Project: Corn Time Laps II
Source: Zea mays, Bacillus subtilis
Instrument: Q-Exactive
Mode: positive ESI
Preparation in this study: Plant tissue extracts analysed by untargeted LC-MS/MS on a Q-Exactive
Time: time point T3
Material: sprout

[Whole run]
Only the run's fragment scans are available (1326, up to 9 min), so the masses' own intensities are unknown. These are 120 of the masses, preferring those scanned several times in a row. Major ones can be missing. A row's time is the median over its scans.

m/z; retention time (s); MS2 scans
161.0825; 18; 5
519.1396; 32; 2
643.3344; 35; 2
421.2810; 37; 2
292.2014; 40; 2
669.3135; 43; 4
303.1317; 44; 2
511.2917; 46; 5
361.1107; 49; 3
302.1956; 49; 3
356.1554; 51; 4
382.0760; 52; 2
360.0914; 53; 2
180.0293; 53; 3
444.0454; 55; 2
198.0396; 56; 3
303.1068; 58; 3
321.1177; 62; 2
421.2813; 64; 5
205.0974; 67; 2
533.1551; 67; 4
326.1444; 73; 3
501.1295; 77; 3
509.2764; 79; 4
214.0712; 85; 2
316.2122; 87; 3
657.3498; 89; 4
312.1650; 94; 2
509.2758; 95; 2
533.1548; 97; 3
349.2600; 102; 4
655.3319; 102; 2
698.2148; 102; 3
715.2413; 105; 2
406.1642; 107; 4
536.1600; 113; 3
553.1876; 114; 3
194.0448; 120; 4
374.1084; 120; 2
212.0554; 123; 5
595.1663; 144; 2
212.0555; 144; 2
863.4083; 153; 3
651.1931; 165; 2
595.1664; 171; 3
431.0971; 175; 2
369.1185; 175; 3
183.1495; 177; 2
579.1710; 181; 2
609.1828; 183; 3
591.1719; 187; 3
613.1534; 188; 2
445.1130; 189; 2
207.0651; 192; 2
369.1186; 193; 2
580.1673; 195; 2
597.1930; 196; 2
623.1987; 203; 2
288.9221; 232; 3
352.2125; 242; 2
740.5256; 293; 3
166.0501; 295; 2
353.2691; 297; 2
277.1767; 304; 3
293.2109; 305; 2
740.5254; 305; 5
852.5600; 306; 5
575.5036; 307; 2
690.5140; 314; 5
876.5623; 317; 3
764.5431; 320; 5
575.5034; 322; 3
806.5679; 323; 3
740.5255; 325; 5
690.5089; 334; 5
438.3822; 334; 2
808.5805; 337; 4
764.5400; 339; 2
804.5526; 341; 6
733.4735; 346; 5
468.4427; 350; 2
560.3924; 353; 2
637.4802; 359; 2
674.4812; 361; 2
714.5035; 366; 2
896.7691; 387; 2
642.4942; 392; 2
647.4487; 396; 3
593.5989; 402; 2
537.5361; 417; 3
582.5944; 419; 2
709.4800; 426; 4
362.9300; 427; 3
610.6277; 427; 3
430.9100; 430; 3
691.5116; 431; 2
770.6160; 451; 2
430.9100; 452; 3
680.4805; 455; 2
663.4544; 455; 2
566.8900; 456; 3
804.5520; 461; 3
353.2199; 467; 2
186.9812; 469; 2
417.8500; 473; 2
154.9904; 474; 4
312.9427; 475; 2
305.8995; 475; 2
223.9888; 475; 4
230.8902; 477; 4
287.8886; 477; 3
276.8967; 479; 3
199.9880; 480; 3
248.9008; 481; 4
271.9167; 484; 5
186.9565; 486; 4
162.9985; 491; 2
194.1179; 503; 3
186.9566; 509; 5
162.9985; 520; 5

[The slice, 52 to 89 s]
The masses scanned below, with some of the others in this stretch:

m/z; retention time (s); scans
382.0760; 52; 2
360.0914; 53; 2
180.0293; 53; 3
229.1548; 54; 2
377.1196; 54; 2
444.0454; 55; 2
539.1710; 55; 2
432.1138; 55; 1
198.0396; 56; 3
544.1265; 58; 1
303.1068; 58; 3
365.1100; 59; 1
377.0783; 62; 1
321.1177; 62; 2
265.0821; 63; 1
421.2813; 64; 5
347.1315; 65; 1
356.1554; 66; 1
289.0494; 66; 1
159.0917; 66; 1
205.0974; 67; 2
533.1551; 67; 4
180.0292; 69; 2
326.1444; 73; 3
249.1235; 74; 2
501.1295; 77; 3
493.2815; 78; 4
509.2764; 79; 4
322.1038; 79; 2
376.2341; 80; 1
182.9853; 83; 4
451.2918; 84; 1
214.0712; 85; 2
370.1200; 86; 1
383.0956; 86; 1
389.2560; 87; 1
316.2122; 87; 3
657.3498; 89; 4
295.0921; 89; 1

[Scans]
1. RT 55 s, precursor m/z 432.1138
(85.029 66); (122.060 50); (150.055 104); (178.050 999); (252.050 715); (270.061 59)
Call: Ion formula C17H22NO12+; adduct and structure open. (p = 0.92). Likely class: Organooxygen compounds.
Peak assignments: 85.029 C4H5O2+; 122.060 C7H8NO+; 150.055 C8H8NO2+; 178.050 C9H8NO3+; 252.050 C11H10NO6+; 270.061 C11H12NO7+

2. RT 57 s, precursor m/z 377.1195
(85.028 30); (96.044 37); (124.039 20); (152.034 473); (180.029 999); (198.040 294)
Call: Ion C14H21N2O10+, likely [M+NH4]+ of C14H17NO10; structure open. (p = 0.91).
Peak assignments: 152.034 C7H6NO3+; 180.029 C8H6NO4+; 198.040 C8H8NO5+
Ranked candidates for C14H17NO10 [M+NH4]+: TRIBOA-glucoside, O=C1C(OC2OC(CO)C(O)C(O)C2O)Oc2cc(O)ccc2N1O, p=38%; Triglochinin, N#CC(OC1OC(CO)C(O)C(O)C1O)=C(C=CC(=O)O)CC(=O)O, p=3%; something else, p=59%

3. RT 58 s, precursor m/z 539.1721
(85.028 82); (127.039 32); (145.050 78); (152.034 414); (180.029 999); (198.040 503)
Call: Ion C20H31N2O15+, likely [M+NH4]+ of C20H27NO15; structure open. (p = 0.99). Likely class: Benzoxazines.
Peak assignments: 85.028 C4H5O2+; 145.050 C6H9O4+; 152.034 C7H6NO3+; 180.029 C8H6NO4+; 198.040 C8H8NO5+

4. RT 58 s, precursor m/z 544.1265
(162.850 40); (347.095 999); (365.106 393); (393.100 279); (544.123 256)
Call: Comes out with scan 3, and the two masses fit one molecule, C20H27NO15, as [M+NH4]+ there and [M+Na]+ here. That would make the ion C20H27NNaO15+.
Peak assignments: 347.095 C12H20NaO10+; 365.106 C12H22NaO11+; 393.100 C13H22NaO12+; 544.123 C20H27NNaO15+ (precursor)

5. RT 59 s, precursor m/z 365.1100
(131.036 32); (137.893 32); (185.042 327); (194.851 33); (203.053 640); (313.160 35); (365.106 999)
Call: Candidate ion formulas, none certain: C16H21N4O2S2+ 0.41.

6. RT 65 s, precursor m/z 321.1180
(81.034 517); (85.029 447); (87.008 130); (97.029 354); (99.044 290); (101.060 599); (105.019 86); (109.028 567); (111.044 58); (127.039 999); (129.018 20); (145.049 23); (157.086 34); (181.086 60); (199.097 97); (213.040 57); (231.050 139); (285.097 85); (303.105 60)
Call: Ion formula C13H21O9+; adduct and structure open. (p = 0.99).
Peak assignments: 81.034 C5H5O+; 85.029 C4H5O2+; 87.008 C3H3O3+; 97.029 C5H5O2+; 99.044 C5H7O2+; 101.060 C5H9O2+; 105.019 C3H5O4+; 109.028 C6H5O2+; 111.044 C6H7O2+; 127.039 C6H7O3+; 181.086 C10H13O3+; 199.097 C10H15O4+; 231.050 C9H11O7+ (C4H10O2 lost); 285.097 C13H17O7+ (2 H2O lost)

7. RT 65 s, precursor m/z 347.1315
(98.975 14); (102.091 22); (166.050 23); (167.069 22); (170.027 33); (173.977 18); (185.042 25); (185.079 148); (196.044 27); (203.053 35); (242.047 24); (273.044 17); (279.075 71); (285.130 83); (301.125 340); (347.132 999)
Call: Ion C13H24NaO9+, likely [M+Na]+ of C13H24O9; structure open. (p = 0.95).
Peak assignments: 167.069 C7H12NaO3+; 185.042 C6H10NaO5+; 185.079 C7H14NaO4+; 203.053 C6H12NaO6+; 285.130 C12H22NaO6+ (CH2O3 lost); 301.125 C12H22NaO7+ (CH2O2 lost); 347.132 C13H24NaO9+ (precursor)
Ranked candidates for C13H24O9 [M+Na]+: O=C(O)C(O)CCCCCOC1OC(CO)C(O)C(O)C1O (in silico), p=11%; something else, p=89%

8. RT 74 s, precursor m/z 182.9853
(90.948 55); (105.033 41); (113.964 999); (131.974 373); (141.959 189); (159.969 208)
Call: Likely inorganic or metal-containing ion. (p = 0.80)

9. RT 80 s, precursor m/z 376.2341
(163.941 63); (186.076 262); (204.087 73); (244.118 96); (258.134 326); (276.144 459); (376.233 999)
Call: Candidate ion formulas, none certain: C18H34NO7+ 0.53. If C18H34NO7+: assigned ions: 276.144 C12H22NO6+, 258.134 C12H20NO5+, 244.118 C11H18NO5+, 204.087 C8H14NO5+, 186.076 C8H12NO4+.

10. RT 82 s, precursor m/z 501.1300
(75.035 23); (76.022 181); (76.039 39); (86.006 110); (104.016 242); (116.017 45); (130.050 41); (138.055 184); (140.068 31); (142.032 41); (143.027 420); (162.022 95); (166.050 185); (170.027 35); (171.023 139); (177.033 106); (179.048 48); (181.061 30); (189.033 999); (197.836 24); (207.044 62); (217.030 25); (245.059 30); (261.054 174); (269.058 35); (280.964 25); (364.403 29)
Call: Tentative composition C19H25N4O10S+. (p = 0.64).
Peak assignments: 76.022 C2H6NS+; 86.006 C3H4NS+; 104.016 C3H6NOS+; 116.017 C4H6NOS+; 130.050 C5H8NO3+; 138.055 C7H8NO2+; 142.032 C6H8NOS+; 143.027 C5H7N2OS+; 162.022 C5H8NO3S+; 166.050 C8H8NO3+; 179.048 C5H11N2O3S+

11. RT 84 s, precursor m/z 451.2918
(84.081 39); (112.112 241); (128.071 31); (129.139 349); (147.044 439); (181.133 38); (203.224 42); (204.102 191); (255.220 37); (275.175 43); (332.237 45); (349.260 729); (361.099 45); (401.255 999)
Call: Candidate ion formulas, none certain: C23H39N4O5+ 0.61. Top candidate: [M+H]+ of C23H38N4O5. If C23H39N4O5+: peaks explained: 401.255 C22H33N4O3+, 349.260 C19H33N4O2+, 275.175 C16H23N2O2+, 204.102 C12H14NO2+, 203.224 C10H27N4+, 147.044 C9H7O2+, 129.139 C7H17N2+, 112.112 C7H14N+.

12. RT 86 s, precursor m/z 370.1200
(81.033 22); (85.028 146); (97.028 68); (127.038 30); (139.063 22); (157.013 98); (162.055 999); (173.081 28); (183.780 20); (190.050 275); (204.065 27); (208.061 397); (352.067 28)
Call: Small ions: 97.028 C5H5O2+, 85.028 C4H5O2+.

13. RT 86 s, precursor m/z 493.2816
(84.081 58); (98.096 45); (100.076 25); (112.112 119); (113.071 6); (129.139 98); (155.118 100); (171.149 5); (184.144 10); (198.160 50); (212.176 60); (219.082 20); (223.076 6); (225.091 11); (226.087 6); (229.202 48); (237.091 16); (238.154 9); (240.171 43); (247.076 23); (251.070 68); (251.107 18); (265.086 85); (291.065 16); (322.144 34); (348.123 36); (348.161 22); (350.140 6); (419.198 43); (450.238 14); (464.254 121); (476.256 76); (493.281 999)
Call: [M+H]+ of C28H36N4O4; a weak lead is O=C1C2c3cc(ccc3OC2c2ccc(O)cc2)C2CC(O)=NCCCN1CCCCNCCCN2 or something close to it. (p = 0.52). Likely class: 2-arylbenzofuran flavonoids.
Peak assignments: 84.081 C5H10N+; 98.096 C6H12N+; 100.076 C5H10NO+; 112.112 C7H14N+; 113.071 C5H9N2O+; 129.139 C7H17N2+; 155.118 C8H15N2O+; 171.149 C9H19N2O+; 184.144 C9H18N3O+; 198.160 C10H20N3O+; 212.176 C11H22N3O+; 219.082 C16H11O+; 223.076 C15H11O2+; 225.091 C15H13O2+; 226.087 C14H12NO2+; 229.202 C11H25N4O+; 237.091 C16H13O2+; 240.171 C12H22N3O2+; 247.076 C17H11O2+; 251.070 C16H11O3+; 251.107 C17H15O2+; 265.086 C17H13O3+; 291.065 C18H11O4+; 322.144 C20H20NO3+; 348.123 C21H18NO4+; 348.161 C22H22NO3+; 350.140 C21H20NO4+; 419.198 C25H27N2O4+ (C3H10N2 lost); 450.238 C26H32N3O4+ (C2H5N lost); 464.254 C27H34N3O4+ (CH3N lost); 476.256 C28H34N3O4+ (NH3 lost); 493.281 C28H37N4O4+ (precursor)
Ranked candidates for C28H36N4O4 [M+H]+: O=C1C2c3cc(ccc3OC2c2ccc(O)cc2)C2CC(O)=NCCCN1CCCCNCCCN2, p=42%; O=C1CC2NCCCNCCCCN(CCCN1)C(=O)C1c3c(cccc32)OC1c1ccc(O)cc1, p=13%; O=C1CC2NCCCNCCCCN(CCCN1)C(=O)C=Cc1ccc(O)c(c1)Oc1ccc2cc1, p=6%; something else, p=39%

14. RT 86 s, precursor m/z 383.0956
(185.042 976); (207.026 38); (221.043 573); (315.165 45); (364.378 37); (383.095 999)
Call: Ion C15H20NaO10+, likely [M+Na]+ of C15H20O10; structure open. (p = 0.74).
Peak assignments: 185.042 C6H10NaO5+; 221.043 C9H10NaO5+; 383.095 C15H20NaO10+ (precursor)
Ranked candidates for C15H20O10 [M+Na]+: Benzoic acid + 1O, 2MeO, O-Hex, COc1cc(C(=O)OC2OC(CO)C(O)C(O)C2O)cc(OC)c1O, p=18%; Glucosyringic acid, COc1cc(C(=O)O)cc(OC)c1OC1OC(CO)C(O)C(O)C1O, p=8%; COc1cc(C(=O)OC2OC(CO)C(O)C(O)C2O)cc(O)c1OC, p=6%; COc1cc(C(=O)O)cc(CO)c1OC1OC(CO)C(O)C(O)C1O, p=5%; COc1cc(OC)c(OC2OC(CO)C(O)C(O)C2O)c(C(=O)O)c1, p=4%; something else, p=59%

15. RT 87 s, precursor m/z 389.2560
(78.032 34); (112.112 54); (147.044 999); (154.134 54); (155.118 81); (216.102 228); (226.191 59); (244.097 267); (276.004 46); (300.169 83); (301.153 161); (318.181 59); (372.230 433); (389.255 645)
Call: Tentative composition C21H33N4O3+. (p = 0.51).
Peak assignments: 112.112 C7H14N+; 147.044 C9H7O2+; 154.134 C8H16N3+; 155.118 C8H15N2O+; 216.102 C13H14NO2+; 226.191 C12H24N3O+; 244.097 C14H14NO3+; 318.181 C17H24N3O3+ (C4H9N lost); 372.230 C21H30N3O3+ (NH3 lost); 389.255 C21H33N4O3+ (precursor)

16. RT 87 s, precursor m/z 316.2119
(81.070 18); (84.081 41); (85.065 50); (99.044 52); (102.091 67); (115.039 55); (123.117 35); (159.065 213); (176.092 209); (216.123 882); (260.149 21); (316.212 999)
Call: Tentatively COC(=O)CCC(=O)OCCN1C(C)(C)CC(O)CC1(C)C (C16H29NO5, [M+H]+). (p = 0.66).
Peak assignments: 84.081 C5H10N+; 85.065 C5H9O+; 99.044 C5H7O2+; 102.091 C5H12NO+; 115.039 C5H7O3+; 159.065 C7H11O4+; 176.092 C7H14NO4+; 216.123 C10H18NO4+; 316.212 C16H30NO5+ (precursor)
Ranked candidates for C16H29NO5 [M+H]+: COC(=O)CCC(=O)OCCN1C(C)(C)CC(O)CC1(C)C, p=66%; C=C(CC(=O)OC)OOCCN1C(C)(C)CC(O)CC1(C)C, p=6%; COC(=O)CCC(=O)OCCN1C(C)(C)CCC(O)C1(C)C, p=3%; something else, p=25%

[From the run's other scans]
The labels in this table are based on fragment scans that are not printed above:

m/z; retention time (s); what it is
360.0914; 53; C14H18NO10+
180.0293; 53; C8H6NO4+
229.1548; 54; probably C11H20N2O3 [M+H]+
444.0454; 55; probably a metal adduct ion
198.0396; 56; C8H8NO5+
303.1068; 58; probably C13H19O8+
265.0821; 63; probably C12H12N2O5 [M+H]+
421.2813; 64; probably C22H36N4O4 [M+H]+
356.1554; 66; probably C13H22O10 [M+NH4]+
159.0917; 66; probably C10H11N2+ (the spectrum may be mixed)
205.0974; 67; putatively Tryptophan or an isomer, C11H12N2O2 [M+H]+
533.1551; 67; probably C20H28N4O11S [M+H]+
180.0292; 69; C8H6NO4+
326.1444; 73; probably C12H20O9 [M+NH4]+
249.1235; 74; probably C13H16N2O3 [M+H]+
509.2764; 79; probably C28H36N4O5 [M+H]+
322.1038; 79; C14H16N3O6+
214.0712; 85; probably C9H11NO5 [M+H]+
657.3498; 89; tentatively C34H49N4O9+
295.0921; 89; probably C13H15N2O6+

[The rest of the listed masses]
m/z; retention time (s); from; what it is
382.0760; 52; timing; probably [M+Na]+ of the molecule that gives 377.1196 (C14H17NO10)
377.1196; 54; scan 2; probably C14H17NO10 [M+NH4]+
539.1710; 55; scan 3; probably C20H27NO15 [M+NH4]+
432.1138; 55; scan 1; C17H22NO12+
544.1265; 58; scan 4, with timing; probably [M+Na]+ of the molecule that gives 539.1710 (C20H27NO15)
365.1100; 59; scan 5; no label
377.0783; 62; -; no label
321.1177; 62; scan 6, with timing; probably [M+H-H2O]+ of the molecule that gives 356.1554 (C13H22O10)
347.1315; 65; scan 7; probably C13H24O9 [M+Na]+
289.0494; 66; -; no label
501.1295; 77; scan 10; tentatively C19H25N4O10S+
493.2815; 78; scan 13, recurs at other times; tentatively O=C1C2c3cc(ccc3OC2c2ccc(O)cc2)C2CC(O)=NCCCN1CCCCNCCCN2 or an isomer, C28H36N4O4 [M+H]+ (perhaps background, or a peak's tail)
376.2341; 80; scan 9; no label
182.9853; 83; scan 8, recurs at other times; probably an inorganic or metal-containing ion (perhaps background, or a peak's tail)
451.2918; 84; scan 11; no label
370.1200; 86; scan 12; no label
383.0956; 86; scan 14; probably C15H20O10 [M+Na]+
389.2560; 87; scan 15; tentatively C21H33N4O3+
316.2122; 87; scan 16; tentatively COC(=O)CCC(=O)OCCN1C(C)(C)CC(O)CC1(C)C, C16H29NO5 [M+H]+, usually a lab contaminant

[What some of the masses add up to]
- At 54 s, 2 masses probably come from one molecule, C14H17NO10: 377.1196 [M+NH4]+ and 382.0760 [M+Na]+.
- At 55 s, 2 masses probably come from one molecule, C20H27NO15: 539.1710 [M+NH4]+ and 544.1265 [M+Na]+.
- At 66 s, 2 masses probably come from one molecule, C13H22O10: 356.1554 [M+NH4]+ and 321.1177 [M+H-H2O]+.